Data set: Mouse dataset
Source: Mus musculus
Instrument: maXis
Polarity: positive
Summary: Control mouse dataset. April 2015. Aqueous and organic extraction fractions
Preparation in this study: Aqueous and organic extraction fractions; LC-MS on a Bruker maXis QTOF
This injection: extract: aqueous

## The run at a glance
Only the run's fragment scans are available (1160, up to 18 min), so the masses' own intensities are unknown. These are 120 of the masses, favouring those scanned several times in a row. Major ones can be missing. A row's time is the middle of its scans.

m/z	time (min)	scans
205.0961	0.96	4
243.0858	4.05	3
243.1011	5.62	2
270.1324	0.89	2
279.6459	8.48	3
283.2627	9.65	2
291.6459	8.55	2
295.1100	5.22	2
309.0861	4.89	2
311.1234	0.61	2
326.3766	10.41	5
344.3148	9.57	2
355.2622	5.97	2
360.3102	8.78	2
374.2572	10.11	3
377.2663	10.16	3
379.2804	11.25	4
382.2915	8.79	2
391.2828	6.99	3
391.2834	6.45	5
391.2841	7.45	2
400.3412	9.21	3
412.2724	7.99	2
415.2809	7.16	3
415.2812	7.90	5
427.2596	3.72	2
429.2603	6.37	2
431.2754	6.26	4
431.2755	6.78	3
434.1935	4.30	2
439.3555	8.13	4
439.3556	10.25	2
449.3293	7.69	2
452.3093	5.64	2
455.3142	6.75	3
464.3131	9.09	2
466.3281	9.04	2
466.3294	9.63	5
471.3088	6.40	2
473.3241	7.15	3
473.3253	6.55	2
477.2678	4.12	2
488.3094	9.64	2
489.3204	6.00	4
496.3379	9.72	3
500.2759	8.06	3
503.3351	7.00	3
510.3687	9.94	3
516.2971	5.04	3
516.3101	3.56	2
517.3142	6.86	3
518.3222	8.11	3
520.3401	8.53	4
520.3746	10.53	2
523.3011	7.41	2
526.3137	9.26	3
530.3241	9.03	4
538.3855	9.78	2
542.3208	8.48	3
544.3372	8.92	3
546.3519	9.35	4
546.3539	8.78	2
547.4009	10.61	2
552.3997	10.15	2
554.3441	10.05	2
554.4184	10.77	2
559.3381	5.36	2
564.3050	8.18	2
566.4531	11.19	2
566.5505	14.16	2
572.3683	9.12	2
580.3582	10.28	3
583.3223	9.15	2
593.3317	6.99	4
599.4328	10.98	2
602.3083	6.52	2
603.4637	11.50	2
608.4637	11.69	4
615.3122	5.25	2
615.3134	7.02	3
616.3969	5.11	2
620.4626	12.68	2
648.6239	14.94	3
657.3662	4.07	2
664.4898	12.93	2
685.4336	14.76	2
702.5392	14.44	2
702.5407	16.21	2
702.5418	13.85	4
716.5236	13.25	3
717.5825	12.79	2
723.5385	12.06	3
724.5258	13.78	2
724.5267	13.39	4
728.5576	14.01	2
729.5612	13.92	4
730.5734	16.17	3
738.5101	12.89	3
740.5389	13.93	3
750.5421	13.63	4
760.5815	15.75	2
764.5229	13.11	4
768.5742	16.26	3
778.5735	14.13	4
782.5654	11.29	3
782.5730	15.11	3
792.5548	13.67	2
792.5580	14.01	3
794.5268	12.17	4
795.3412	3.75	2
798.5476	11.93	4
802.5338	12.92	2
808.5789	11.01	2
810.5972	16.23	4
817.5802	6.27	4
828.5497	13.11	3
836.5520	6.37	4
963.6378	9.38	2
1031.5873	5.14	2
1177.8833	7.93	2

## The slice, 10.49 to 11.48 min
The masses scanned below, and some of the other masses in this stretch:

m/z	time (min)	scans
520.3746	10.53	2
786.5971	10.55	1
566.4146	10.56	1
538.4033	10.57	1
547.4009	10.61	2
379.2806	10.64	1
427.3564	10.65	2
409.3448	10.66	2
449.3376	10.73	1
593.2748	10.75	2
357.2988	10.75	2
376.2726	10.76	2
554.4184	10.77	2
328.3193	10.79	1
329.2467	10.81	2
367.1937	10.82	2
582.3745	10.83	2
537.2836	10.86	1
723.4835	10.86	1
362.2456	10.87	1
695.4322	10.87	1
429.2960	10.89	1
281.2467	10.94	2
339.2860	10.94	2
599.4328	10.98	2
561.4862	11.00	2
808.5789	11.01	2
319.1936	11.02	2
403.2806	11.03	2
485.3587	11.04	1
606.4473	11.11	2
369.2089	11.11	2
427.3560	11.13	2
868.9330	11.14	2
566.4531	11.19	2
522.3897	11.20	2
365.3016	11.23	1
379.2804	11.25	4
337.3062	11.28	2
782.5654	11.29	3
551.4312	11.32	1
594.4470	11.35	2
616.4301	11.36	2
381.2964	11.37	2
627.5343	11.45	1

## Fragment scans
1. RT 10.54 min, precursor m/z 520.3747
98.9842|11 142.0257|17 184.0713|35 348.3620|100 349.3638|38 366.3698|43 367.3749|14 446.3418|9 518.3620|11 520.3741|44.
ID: Likely the lipid LPC O-19:2 (C27H54NO6P, [M+H]+).
Annotated peaks:
98.9842 H4O4P+
142.0257 C2H9NO4P+
348.3620 C24H46N+ (C3H9O6P lost)
366.3698 C24H48NO+ (C3H7O5P lost)
520.3741 precursor

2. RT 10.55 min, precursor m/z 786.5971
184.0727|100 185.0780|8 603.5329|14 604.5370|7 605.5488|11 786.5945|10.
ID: Ion formula C44H85NO8P+; adduct and structure open. Class: Glycerophospholipids.
Annotated peaks:
603.5329 C39H71O4+ (C5H14NO4P lost)
605.5488 C39H73O4+ (C5H12NO4P lost)
786.5945 precursor

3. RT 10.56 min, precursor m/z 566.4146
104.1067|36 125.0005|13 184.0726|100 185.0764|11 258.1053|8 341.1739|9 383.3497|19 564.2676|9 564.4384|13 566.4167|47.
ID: Lipid: LPC 21:0 (C29H60NO7P, [M+H]+). Branching and the place of the chain on the backbone are not determined.
Annotated peaks:
104.1067 C5H14NO+
125.0005 C2H6O4P+
383.3497 C24H47O3+ (C5H14NO4P lost)
566.4167 precursor

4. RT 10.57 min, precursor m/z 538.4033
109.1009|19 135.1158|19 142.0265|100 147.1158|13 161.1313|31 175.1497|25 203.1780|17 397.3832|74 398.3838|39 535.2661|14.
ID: Tentative composition C31H57NO4P+. Class: Steroids and steroid derivatives.
Annotated peaks:
109.1009 C8H13+
135.1158 C10H15+
142.0265 C2H9NO4P+
147.1158 C11H15+
161.1313 C12H17+
203.1780 C15H23+
397.3832 C29H49+ (C2H8NO4P lost)

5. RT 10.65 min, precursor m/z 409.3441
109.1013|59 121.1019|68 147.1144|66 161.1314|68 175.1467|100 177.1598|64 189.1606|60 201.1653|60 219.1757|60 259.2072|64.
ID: By mass alone: 161.1314 C12H17+, 121.1019 C9H13+, 109.1013 C8H13+.

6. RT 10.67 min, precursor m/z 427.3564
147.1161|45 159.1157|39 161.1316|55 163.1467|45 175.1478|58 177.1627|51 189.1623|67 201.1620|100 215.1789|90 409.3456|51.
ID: Ion formula C29H47O2+; adduct and structure open.
Annotated peaks:
147.1161 C11H15+
159.1157 C12H15+
161.1316 C12H17+
163.1467 C12H19+
175.1478 C13H19+
177.1627 C13H21+
189.1623 C14H21+
201.1620 C15H21+
215.1789 C16H23+
409.3456 C29H45O+ (H2O lost)

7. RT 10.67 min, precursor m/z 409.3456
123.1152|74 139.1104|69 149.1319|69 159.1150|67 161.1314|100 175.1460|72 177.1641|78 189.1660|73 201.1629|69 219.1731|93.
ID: Ion formula C29H45O+; adduct and structure open.
Annotated peaks:
139.1104 C9H15O+
149.1319 C11H17+
161.1314 C12H17+
177.1641 C13H21+
201.1629 C15H21+
219.1731 C15H23O+ (C14H22 lost)

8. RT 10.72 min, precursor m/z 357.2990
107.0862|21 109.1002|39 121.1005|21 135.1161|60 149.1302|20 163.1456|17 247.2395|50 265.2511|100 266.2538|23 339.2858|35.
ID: Ion formula C21H41O4+; adduct and structure open.
Annotated peaks:
107.0862 C8H11+
109.1002 C8H13+
121.1005 C9H13+
135.1161 C10H15+
265.2511 C18H33O+ (C3H8O3 lost)

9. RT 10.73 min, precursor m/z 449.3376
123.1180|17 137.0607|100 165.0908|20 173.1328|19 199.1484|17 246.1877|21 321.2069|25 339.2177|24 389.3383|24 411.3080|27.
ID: Tentative composition C29H46NaO2+. This ion alone may not settle the call.

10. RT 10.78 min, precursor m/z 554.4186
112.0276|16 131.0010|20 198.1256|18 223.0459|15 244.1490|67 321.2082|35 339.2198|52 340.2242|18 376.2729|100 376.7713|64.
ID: No confident match or formula.

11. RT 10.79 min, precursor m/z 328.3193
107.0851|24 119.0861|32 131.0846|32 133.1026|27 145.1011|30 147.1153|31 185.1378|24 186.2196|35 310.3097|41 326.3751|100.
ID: Tentative composition C20H42NO2+. Much of the strong signal is not assigned to this ion.

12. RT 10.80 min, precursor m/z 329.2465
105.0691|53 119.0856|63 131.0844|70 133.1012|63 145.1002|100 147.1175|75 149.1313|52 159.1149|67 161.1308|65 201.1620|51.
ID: Ion formula C22H33O2+; adduct and structure open.
Annotated peaks:
105.0691 C8H9+
119.0856 C9H11+
131.0844 C10H11+ (C12H22O2 lost)
133.1012 C10H13+ (C12H20O2 lost)
145.1002 C11H13+ (C11H20O2 lost)
149.1313 C11H17+ (C11H16O2 lost)
201.1620 C15H21+ (C7H12O2 lost)

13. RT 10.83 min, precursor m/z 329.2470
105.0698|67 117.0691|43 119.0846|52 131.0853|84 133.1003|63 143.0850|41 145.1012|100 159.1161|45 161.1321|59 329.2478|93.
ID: Ion formula C22H33O2+; adduct and structure open. Class: Fatty Acyls.
Annotated peaks:
105.0698 C8H9+
117.0691 C9H9+
119.0846 C9H11+
131.0853 C10H11+ (C12H22O2 lost)
133.1003 C10H13+ (C12H20O2 lost)
143.0850 C11H11+ (C11H22O2 lost)
145.1012 C11H13+ (C11H20O2 lost)
159.1161 C12H15+ (C10H18O2 lost)
161.1321 C12H17+ (C10H16O2 lost)
329.2478 precursor

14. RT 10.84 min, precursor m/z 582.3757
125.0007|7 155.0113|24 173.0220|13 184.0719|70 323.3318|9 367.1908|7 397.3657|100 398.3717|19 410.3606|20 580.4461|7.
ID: Likely the lipid LPS 22:0 (C28H56NO9P, [M+H]+).
Annotated peaks:
323.3318 C22H43O+
397.3657 C25H49O3+ (C3H8NO6P lost)
410.3606 C25H48NO3+ (C3H9O6P lost)

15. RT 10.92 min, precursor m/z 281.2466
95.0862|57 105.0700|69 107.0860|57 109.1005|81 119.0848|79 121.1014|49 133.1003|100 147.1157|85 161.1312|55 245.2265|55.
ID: Ion formula C18H33O2+; adduct and structure open. Class: Fatty Acyls.
Annotated peaks:
95.0862 C7H11+ (C11H22O2 lost)
105.0700 C8H9+
107.0860 C8H11+ (C10H22O2 lost)
109.1005 C8H13+ (C10H20O2 lost)
119.0848 C9H11+
121.1014 C9H13+ (C9H20O2 lost)
133.1003 C10H13+
147.1157 C11H15+
245.2265 C18H29+ (2 H2O lost)

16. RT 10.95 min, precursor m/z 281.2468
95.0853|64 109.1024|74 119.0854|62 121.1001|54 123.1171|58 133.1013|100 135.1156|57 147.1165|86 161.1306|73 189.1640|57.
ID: Ion formula C18H33O2+; adduct and structure open. Class: Fatty Acyls.
Annotated peaks:
95.0853 C7H11+ (C11H22O2 lost)
119.0854 C9H11+
121.1001 C9H13+ (C9H20O2 lost)
123.1171 C9H15+ (C9H18O2 lost)
133.1013 C10H13+
135.1156 C10H15+ (C8H18O2 lost)
147.1165 C11H15+

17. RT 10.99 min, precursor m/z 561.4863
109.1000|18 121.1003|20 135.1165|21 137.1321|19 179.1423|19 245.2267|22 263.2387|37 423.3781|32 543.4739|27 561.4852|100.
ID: Ion formula C36H65O4+; adduct and structure open.
Annotated peaks:
109.1000 C8H13+
121.1003 C9H13+
135.1165 C10H15+
137.1321 C10H17+
179.1423 C12H19O+
245.2267 C18H29+
543.4739 C36H63O3+ (H2O lost)
561.4852 precursor

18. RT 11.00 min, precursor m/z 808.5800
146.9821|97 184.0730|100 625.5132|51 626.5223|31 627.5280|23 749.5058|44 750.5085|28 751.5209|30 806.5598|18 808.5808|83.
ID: Tentative composition C44H84NNaO8P+. Class: Glycerophospholipids. A better scan would help confirm this.
Annotated peaks:
146.9821 C2H5NaO4P+
749.5058 C41H75NaO8P+ (C3H9N lost)
751.5209 C41H77NaO8P+ (C3H7N lost)
808.5808 precursor

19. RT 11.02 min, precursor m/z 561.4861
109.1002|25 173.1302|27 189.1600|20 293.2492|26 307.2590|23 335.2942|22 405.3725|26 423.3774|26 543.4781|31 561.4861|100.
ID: Ion formula C36H65O4+; adduct and structure open.

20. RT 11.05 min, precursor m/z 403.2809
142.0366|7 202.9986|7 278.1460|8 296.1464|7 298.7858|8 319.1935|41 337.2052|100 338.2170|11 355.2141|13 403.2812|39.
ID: No confident match or formula.

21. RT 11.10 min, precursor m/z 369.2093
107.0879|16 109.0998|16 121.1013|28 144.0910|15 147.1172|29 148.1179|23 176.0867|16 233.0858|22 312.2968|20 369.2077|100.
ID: Tentative composition C20H33O4S+.

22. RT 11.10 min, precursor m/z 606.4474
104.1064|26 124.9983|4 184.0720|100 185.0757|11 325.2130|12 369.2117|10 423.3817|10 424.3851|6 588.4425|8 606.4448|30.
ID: Lipid: LPC 24:1 (C32H64NO7P, [M+H]+).
Annotated peaks:
104.1064 C5H14NO+
325.2130 C15H34O5P+
423.3817 C27H51O3+ (C5H14NO4P lost)
606.4448 precursor

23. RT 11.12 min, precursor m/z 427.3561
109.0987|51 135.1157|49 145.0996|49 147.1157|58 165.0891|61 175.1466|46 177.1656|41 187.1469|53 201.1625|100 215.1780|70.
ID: Ion formula C29H47O2+; adduct and structure open.
Annotated peaks:
135.1157 C10H15+
147.1157 C11H15+
175.1466 C13H19+
187.1469 C14H19+
201.1625 C15H21+
215.1780 C16H23+

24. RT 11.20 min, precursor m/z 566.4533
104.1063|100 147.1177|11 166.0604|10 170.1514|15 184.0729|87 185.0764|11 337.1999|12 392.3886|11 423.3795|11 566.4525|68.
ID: A weak lead: LPC O-22:0, C30H64NO6P, [M+H]+.
Annotated peaks:
104.1063 C5H14NO+
423.3795 C27H51O3+
566.4525 precursor

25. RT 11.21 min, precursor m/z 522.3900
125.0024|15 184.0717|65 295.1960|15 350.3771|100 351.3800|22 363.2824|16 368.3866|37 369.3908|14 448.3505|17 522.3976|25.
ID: A weak lead: LPE O-22:1, C27H56NO6P, [M+H]+.
Annotated peaks:
350.3771 C24H48N+ (C3H9O6P lost)
368.3866 C24H50NO+ (C3H7O5P lost)

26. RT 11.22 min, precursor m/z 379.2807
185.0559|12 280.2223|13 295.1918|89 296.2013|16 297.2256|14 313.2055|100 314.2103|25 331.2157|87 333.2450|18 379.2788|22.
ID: Ion formula C21H40NaO4+; adduct and structure open. This ion alone may not settle the call. Much of the strong signal is not assigned to this ion.

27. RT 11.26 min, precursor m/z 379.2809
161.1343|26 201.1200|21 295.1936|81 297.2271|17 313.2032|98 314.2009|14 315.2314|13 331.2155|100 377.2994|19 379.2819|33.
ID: Ion formula C21H40NaO4+; adduct and structure open. This ion alone may not settle the call. Much of the strong signal is not assigned to this ion.

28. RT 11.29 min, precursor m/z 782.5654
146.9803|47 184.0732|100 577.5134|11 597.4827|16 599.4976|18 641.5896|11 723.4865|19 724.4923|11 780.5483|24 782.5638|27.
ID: Tentative composition C42H82NNaO8P+. Class: Glycerophospholipids.
Annotated peaks:
577.5134 C35H70NaO4+
599.4976 C37H68NaO4+ (C5H14NO4P lost)
782.5638 precursor

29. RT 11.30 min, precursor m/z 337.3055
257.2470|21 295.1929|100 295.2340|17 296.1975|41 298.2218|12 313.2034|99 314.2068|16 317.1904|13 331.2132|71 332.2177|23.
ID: No confident match or formula.

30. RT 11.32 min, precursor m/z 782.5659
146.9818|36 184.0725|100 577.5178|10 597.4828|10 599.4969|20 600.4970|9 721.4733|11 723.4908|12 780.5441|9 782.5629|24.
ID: Ion formula C42H82NNaO8P+; adduct and structure open. Class: Glycerophospholipids.
Annotated peaks:
146.9818 C2H5NaO4P+
600.4970 C36H67NNaO4+ (C6H15O4P lost)
723.4908 C39H73NaO8P+ (C3H9N lost)
782.5629 precursor

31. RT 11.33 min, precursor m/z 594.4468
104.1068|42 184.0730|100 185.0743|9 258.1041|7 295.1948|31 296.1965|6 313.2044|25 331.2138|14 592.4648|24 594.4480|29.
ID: Level 3: LPC 23:0 | C31H64NO7P | [M+H]+.
Annotated peaks:
104.1068 C5H14NO+
594.4480 precursor

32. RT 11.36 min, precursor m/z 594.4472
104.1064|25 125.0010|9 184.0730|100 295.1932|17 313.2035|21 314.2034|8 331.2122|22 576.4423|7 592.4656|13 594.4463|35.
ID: Fragments are those of a lysophosphatidylcholine. Mass fits LPC 23:0, C31H64NO7P, as [M+H]+.
Annotated peaks:
104.1064 C5H14NO+
594.4463 precursor

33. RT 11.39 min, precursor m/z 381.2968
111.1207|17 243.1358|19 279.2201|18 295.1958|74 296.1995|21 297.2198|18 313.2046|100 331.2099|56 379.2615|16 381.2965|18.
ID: Unknown.

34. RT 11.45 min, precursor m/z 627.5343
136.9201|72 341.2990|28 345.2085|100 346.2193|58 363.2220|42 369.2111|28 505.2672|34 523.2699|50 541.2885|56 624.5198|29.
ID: Tentative composition C41H71O4+. Much of the strong signal is not assigned to this ion.

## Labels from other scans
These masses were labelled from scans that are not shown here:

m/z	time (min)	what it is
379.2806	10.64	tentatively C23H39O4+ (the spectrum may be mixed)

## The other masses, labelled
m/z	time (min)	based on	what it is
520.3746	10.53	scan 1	likely LPC O-19:2, C27H54NO6P [M+H]+
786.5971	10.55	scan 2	C44H85NO8P+
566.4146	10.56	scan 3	LPC 21:0, C29H60NO7P [M+H]+
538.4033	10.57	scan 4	tentatively C31H57NO4P+
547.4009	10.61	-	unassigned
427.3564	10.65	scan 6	C29H47O2+
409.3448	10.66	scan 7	C29H45O+
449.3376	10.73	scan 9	tentatively C29H46NaO2+
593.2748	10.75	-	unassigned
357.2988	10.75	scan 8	C21H41O4+
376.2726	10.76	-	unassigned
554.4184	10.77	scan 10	unassigned
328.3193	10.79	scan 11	tentatively C20H42NO2+ (the spectrum may be mixed)
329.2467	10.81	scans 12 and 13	C22H33O2+
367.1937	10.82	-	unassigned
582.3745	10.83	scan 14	likely LPS 22:0, C28H56NO9P [M+H]+
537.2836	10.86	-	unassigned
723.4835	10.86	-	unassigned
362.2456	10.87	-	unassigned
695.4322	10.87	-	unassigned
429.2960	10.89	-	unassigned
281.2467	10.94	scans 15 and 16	C18H33O2+
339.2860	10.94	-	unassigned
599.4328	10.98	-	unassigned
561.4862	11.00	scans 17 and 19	C36H65O4+
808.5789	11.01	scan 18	tentatively C44H84NNaO8P+
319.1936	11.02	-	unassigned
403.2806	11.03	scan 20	unassigned
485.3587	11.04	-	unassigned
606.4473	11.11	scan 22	LPC 24:1, C32H64NO7P [M+H]+
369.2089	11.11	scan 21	tentatively C20H33O4S+
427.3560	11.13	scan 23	C29H47O2+
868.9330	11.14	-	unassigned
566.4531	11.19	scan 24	tentatively LPC O-22:0, C30H64NO6P [M+H]+
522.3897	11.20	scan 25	tentatively LPE O-22:1, C27H56NO6P [M+H]+
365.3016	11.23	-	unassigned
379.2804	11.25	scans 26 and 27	probably C21H40NaO4+ (the spectrum may be mixed)
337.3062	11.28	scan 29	unassigned
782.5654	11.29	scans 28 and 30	tentatively C42H82NNaO8P+
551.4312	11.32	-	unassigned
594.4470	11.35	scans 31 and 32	LPC 23:0, C31H64NO7P [M+H]+
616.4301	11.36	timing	probably [M+Na]+ of the molecule that gives 594.4470 (LPC 23:0)
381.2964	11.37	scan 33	unassigned
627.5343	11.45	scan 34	tentatively C41H71O4+ (the spectrum may be mixed)

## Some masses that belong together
- At 11.35 min, 2 masses probably come from one molecule, LPC 23:0 (C31H64NO7P): 594.4470 [M+H]+ and 616.4301 [M+Na]+.